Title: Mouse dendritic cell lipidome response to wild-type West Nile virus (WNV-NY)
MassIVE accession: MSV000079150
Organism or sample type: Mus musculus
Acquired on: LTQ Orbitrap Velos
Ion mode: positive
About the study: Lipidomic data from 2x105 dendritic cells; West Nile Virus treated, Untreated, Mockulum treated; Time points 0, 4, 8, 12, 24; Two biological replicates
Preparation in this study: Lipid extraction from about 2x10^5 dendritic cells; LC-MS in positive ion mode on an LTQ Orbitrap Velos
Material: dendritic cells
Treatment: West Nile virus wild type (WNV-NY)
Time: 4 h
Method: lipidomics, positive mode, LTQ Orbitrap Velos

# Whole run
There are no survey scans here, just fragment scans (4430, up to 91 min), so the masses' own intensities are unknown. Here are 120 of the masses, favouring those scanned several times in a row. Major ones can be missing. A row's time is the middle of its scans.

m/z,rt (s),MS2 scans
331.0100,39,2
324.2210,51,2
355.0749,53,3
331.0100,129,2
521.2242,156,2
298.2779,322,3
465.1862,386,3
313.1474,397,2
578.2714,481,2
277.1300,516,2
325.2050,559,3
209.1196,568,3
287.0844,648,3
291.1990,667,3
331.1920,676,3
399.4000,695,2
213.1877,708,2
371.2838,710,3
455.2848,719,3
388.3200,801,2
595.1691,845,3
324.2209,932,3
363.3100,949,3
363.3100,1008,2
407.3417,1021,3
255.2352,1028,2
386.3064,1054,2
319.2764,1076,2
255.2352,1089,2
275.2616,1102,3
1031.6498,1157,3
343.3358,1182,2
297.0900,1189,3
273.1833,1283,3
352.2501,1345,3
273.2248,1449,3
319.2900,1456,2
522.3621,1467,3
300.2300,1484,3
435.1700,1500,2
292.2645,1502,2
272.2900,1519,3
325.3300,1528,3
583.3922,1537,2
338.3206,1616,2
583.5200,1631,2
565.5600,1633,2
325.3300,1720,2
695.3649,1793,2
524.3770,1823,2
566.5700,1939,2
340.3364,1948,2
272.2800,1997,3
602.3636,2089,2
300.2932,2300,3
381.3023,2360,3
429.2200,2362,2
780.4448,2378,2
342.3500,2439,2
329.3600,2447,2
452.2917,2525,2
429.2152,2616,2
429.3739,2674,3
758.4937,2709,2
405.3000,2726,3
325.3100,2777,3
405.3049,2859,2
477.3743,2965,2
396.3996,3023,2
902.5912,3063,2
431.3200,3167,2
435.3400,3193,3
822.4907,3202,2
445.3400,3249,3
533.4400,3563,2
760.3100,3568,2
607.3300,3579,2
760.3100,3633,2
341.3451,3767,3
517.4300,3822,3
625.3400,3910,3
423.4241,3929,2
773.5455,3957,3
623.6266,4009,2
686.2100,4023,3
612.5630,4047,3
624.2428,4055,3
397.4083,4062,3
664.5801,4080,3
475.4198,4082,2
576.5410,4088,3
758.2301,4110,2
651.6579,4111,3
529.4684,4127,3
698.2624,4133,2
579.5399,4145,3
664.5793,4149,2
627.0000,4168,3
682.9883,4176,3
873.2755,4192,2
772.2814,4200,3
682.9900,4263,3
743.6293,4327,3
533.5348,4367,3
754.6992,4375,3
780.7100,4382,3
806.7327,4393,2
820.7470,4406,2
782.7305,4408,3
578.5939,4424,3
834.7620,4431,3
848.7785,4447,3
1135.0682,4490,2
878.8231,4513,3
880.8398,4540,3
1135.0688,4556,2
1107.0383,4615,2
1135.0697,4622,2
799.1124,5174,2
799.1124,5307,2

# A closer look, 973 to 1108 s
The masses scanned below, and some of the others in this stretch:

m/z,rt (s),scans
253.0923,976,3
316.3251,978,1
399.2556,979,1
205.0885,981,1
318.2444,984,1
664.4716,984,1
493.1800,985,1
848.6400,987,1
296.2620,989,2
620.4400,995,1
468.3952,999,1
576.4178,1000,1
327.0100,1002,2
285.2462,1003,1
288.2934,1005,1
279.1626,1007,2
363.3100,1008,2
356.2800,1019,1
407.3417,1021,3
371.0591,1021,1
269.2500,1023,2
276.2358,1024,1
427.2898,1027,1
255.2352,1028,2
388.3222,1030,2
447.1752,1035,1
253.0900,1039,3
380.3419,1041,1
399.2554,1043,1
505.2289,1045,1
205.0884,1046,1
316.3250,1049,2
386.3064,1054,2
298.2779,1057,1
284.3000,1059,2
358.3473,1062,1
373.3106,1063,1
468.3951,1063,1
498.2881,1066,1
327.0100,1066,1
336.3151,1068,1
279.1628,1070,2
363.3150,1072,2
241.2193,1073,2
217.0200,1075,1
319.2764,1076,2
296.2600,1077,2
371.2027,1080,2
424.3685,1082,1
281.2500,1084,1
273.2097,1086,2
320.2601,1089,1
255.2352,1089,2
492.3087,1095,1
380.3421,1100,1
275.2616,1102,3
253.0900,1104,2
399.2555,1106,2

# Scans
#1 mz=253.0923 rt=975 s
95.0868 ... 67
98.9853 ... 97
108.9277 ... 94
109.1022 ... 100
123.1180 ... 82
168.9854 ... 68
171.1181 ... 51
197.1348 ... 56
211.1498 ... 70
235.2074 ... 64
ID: Small ions: 171.1181 C13H15+, 123.1180 C9H15+, 109.1022 C8H13+, 95.0868 C7H11+. Formula: undetermined. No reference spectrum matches.

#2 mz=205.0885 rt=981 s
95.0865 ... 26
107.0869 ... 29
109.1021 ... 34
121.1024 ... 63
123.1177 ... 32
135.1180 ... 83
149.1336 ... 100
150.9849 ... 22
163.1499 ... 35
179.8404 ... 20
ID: Tentative composition C12H13O3+. A better scan would help confirm this.

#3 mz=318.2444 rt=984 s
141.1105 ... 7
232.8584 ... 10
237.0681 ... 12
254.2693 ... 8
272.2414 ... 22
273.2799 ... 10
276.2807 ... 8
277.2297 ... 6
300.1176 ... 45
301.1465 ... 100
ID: Tentative composition C18H33NNaO2+. Another ion of the same compound would help confirm this.

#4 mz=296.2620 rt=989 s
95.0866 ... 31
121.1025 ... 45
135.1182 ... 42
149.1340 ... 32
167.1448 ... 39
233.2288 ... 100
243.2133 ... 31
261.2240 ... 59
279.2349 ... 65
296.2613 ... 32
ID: Composition C18H34NO2+; not identified further.
Annotated peaks: 296.2613 C18H34NO2+ precursor | 279.2349 C18H31O2+ loss of NH3 | 261.2240 C18H29O+ loss of H2O + NH3 | 243.2133 C18H27+ loss of 2 H2O + NH3 | 233.2288 C17H29+ loss of CH5NO2 | 167.1448 C11H19O+ | 149.1340 C11H17+ | 135.1182 C10H15+ | 121.1025 C9H13+ | 95.0866 C7H11+

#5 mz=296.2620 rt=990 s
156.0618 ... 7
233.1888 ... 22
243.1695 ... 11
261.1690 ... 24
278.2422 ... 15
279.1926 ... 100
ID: Tentative composition C18H34NO2+. Much of the strong signal is not assigned to this ion.

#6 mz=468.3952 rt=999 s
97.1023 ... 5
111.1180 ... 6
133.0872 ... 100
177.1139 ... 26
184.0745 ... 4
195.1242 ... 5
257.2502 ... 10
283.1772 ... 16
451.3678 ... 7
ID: [M+NH4]+ of C24H50O7; a weak lead is Hexaethylene glycol monododecyl ether, CCCCCCCCCCCCOCCOCCOCCOCCOCCOCCO or something close to it. Likely class: Organooxygen compounds.
Ranked candidates for C24H50O7 [M+NH4]+: Hexaethylene glycol monododecyl ether, CCCCCCCCCCCCOCCOCCOCCOCCOCCOCCO (0.34) | other (0.66)
Annotated peaks: 451.3678 C24H51O7+ loss of NH3 | 283.1772 C12H27O7+ | 257.2502 C16H33O2+ | 195.1242 C8H19O5+ | 111.1180 C8H15+ | 97.1023 C7H13+

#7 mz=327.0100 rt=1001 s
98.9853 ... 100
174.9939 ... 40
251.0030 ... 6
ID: Tentative composition C9H19Cl3O4P+.

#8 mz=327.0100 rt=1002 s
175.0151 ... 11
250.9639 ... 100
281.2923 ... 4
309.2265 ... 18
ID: Tentative composition C9H19Cl3O4P+. A better scan would help confirm this.

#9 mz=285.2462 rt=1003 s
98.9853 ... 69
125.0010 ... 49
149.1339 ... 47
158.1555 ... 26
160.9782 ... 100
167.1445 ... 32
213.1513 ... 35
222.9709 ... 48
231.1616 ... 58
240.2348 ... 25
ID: Formula: undetermined. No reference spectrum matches.

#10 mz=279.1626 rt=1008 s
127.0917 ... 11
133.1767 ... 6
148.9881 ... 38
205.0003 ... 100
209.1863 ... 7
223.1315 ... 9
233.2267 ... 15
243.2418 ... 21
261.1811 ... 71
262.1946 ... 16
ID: Composition C16H23O4+; not identified further. A better scan would help confirm this. Much of the strong signal is not assigned to this ion.

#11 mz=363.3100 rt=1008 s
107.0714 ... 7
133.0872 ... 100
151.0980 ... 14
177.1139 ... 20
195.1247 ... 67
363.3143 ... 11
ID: Small ions: 133.0872 C6H13O3+, 107.0714 C4H11O3+. Commonly read as 133.0872 (polyethylene glycol unit), though other structures fit. Formula: undetermined. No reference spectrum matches.

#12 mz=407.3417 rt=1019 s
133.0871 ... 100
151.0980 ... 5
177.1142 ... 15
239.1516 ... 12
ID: [M+H]+ of C22H46O6; a weak lead is Laureth-5, CCCCCCCCCCCCOCCOCCOCCOCCOCCO or something close to it.
Annotated peaks: 239.1516 C10H23O6+ | 151.0980 C6H15O4+

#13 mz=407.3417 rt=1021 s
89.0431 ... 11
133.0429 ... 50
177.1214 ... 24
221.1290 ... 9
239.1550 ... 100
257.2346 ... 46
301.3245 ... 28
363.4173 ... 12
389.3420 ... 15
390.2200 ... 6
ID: Composition C22H47O6+; not identified further. A better scan would help confirm this. Much of the strong signal is not assigned to this ion.

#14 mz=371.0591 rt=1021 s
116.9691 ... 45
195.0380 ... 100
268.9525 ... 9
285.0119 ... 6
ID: Likely metal adduct ion.

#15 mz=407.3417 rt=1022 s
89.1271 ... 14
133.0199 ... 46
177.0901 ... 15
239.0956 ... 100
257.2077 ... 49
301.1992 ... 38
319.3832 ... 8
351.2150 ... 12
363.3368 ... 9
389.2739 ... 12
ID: Composition C22H47O6+; not identified further. A better scan would help confirm this. Much of the strong signal is not assigned to this ion.

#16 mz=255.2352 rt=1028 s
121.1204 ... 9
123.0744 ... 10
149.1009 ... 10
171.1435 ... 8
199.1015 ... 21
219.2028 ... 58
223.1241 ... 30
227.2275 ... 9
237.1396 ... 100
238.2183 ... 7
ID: Composition C16H31O2+; not identified further. A better scan would help confirm this. Much of the strong signal is not assigned to this ion.

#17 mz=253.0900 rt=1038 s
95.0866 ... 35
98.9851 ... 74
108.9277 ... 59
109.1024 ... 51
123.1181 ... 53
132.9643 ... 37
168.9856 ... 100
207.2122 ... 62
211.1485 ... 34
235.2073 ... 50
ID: Small ions: 123.1181 C9H15+, 109.1024 C8H13+, 95.0866 C7H11+. Formula: undetermined. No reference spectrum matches.

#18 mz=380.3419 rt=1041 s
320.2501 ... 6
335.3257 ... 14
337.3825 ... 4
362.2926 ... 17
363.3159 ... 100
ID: Neutral losses: NH3 to 363.3159. Formula: undetermined. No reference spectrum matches.

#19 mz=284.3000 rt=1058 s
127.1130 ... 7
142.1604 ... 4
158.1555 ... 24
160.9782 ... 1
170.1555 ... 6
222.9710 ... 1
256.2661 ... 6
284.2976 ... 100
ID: Formula: undetermined. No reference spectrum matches.

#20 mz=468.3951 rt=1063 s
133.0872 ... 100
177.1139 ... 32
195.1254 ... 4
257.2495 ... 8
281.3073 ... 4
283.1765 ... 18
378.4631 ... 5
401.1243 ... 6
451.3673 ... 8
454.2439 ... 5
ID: Tentative formulas, best first: C28H51N3NaO+ 0.52. If right, neutral C28H51N3O, [M+Na]+. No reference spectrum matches.

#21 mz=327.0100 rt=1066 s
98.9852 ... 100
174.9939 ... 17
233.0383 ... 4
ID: Tentative composition C9H19Cl3O4P+.

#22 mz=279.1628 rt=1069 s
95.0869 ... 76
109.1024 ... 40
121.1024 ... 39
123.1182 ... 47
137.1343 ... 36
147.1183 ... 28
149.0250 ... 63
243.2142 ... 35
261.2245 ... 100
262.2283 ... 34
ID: Ion C16H23O4+, likely [M+H]+ of C16H22O4; structure open.
Annotated peaks: 149.0250 C8H5O3+ | 147.1183 C11H15+ | 137.1343 C10H17+ | 123.1182 C9H15+ | 121.1024 C9H13+ | 109.1024 C8H13+ | 95.0869 C7H11+

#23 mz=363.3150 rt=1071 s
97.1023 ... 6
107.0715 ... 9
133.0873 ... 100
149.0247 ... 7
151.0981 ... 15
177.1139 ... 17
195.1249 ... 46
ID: Ion C20H43O5+, likely [M+H]+ of C20H42O5; structure open.
Annotated peaks: 195.1249 C8H19O5+ | 151.0981 C6H15O4+ | 107.0715 C4H11O3+ | 97.1023 C7H13+

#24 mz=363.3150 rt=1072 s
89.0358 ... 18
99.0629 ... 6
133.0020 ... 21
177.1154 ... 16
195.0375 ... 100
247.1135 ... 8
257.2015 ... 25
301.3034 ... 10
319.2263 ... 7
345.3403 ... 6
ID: Composition C20H43O5+; not identified further. A better scan would help confirm this. Much of the strong signal is not assigned to this ion.

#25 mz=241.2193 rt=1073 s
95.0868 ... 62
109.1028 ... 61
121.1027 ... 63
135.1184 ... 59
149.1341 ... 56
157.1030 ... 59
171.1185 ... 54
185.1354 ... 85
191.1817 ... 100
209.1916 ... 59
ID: Ion C15H29O2+, likely [M+H]+ of C15H28O2; structure open.
Annotated peaks: 209.1916 C14H25O+ loss of CH4O | 191.1817 C14H23+ | 121.1027 C9H13+ | 109.1028 C8H13+ | 95.0868 C7H11+

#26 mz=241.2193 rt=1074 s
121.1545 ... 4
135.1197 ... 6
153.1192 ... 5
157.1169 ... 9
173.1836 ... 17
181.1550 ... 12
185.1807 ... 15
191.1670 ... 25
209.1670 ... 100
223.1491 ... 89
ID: Composition C15H29O2+; not identified further. A better scan would help confirm this. Much of the strong signal is not assigned to this ion.

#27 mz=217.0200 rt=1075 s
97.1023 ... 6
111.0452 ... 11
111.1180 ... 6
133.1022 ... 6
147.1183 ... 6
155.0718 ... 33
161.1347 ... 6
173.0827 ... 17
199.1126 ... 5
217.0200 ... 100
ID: Formula: undetermined. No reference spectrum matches.

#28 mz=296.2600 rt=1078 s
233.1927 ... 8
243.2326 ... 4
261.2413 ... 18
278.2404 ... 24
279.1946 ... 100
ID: Tentative composition C18H34NO2+. Much of the strong signal is not assigned to this ion.

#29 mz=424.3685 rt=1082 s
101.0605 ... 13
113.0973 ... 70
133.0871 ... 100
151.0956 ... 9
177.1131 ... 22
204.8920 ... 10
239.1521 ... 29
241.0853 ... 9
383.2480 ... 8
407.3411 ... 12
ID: Neutral losses: NH3 to 407.3411. Small ions: 113.0973 C7H13O+. Formula: undetermined. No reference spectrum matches.

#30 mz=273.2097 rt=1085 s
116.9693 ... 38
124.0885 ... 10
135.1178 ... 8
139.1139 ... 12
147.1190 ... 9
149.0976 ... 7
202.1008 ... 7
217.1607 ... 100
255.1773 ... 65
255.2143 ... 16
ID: Small ions: 139.1139 C9H15O+. Formula: undetermined. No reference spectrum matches.

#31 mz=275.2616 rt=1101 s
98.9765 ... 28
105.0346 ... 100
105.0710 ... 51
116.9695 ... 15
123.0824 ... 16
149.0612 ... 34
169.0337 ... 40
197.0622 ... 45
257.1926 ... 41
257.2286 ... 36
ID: Formula: undetermined. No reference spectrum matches.

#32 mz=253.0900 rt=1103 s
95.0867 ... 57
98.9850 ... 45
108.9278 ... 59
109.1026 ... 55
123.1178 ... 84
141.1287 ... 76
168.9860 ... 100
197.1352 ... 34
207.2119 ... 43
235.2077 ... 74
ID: Small ions: 123.1178 C9H15+, 109.1026 C8H13+, 95.0867 C7H11+. Formula: undetermined. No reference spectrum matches.

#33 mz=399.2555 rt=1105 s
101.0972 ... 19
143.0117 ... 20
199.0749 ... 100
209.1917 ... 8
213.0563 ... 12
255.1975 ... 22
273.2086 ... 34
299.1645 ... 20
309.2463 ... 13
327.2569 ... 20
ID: Likely Tri(butoxyethyl)phosphate, CCCCOCCOP(=O)(OCCOCCCC)OCCOCCCC or a close isomer (C18H39O7P, [M+H]+). Likely class: Organic phosphoric acids and derivatives.
Ranked candidates for C18H39O7P [M+H]+: Tri(butoxyethyl)phosphate, CCCCOCCOP(=O)(OCCOCCCC)OCCOCCCC (0.42) | other (0.58)
Annotated peaks: 299.1645 C12H28O6P+ | 273.2086 C15H29O4+ | 255.1975 C15H27O3+ | 209.1917 C14H25O+ | 199.0749 C6H16O5P+ | 143.0117 C2H8O5P+ | 101.0972 C6H13O+

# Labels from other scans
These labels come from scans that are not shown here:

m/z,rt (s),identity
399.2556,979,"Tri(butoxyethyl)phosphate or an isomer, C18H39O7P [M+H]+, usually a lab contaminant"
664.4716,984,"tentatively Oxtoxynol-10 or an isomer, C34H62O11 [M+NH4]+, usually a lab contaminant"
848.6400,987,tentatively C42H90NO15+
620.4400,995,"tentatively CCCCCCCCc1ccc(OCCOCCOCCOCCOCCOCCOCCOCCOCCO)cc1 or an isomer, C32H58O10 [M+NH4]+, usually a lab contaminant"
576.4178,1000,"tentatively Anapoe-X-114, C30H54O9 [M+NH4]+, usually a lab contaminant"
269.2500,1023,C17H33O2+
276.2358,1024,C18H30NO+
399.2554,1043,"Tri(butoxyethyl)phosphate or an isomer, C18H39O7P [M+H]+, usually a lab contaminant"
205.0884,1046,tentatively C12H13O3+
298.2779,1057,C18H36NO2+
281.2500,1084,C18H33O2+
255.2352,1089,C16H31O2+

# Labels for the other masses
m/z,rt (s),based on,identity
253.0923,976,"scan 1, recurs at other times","unlabelled (perhaps background, or a peak's tail)"
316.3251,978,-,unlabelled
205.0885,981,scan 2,tentatively C12H13O3+
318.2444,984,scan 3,tentatively C18H33NNaO2+
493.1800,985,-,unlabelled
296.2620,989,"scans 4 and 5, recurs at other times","C18H34NO2+ (perhaps background, or a peak's tail)"
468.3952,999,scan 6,"tentatively Hexaethylene glycol monododecyl ether or an isomer, C24H50O7 [M+NH4]+, usually a lab contaminant"
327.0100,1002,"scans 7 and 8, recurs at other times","tentatively C9H19Cl3O4P+ (perhaps background, or a peak's tail)"
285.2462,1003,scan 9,unlabelled
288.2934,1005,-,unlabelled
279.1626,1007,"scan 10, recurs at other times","probably C16H23O4+ (the spectrum may be mixed) (perhaps background, or a peak's tail)"
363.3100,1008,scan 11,unlabelled
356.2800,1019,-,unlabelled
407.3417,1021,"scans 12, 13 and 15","tentatively Laureth-5 or an isomer, C22H46O6 [M+H]+, usually a lab contaminant"
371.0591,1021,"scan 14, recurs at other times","probably a metal adduct ion (perhaps background, or a peak's tail)"
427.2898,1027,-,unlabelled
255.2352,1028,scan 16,probably C16H31O2+ (the spectrum may be mixed)
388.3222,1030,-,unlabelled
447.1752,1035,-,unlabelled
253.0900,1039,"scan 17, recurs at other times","unlabelled (perhaps background, or a peak's tail)"
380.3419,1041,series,"likely an ethoxylated polymer, one of a series with steps of C2H4O"
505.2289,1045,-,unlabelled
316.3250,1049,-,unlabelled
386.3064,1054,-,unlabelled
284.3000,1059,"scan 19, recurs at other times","unlabelled (perhaps background, or a peak's tail)"
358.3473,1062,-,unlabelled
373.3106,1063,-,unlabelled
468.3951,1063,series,"likely an ethoxylated polymer, one of a series with steps of C2H4O"
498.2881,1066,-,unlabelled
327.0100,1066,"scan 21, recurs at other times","tentatively C9H19Cl3O4P+ (perhaps background, or a peak's tail)"
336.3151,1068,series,"likely an ethoxylated polymer, one of a series with steps of C2H4O"
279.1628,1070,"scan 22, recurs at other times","probably C16H22O4 [M+H]+ (perhaps background, or a peak's tail)"
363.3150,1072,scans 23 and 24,probably C20H42O5 [M+H]+
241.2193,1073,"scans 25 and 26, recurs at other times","probably C15H28O2 [M+H]+ (perhaps background, or a peak's tail)"
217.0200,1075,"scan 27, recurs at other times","unlabelled (perhaps background, or a peak's tail)"
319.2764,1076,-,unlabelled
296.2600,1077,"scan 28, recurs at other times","tentatively C18H34NO2+ (the spectrum may be mixed) (perhaps background, or a peak's tail)"
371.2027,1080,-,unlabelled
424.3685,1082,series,"likely an ethoxylated polymer, one of a series with steps of C2H4O"
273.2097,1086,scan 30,unlabelled
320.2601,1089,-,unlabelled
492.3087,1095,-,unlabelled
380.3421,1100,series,"likely an ethoxylated polymer, one of a series with steps of C2H4O"
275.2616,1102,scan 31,unlabelled
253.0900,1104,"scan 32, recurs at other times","unlabelled (perhaps background, or a peak's tail)"
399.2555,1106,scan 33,"likely Tri(butoxyethyl)phosphate or an isomer, C18H39O7P [M+H]+, usually a lab contaminant"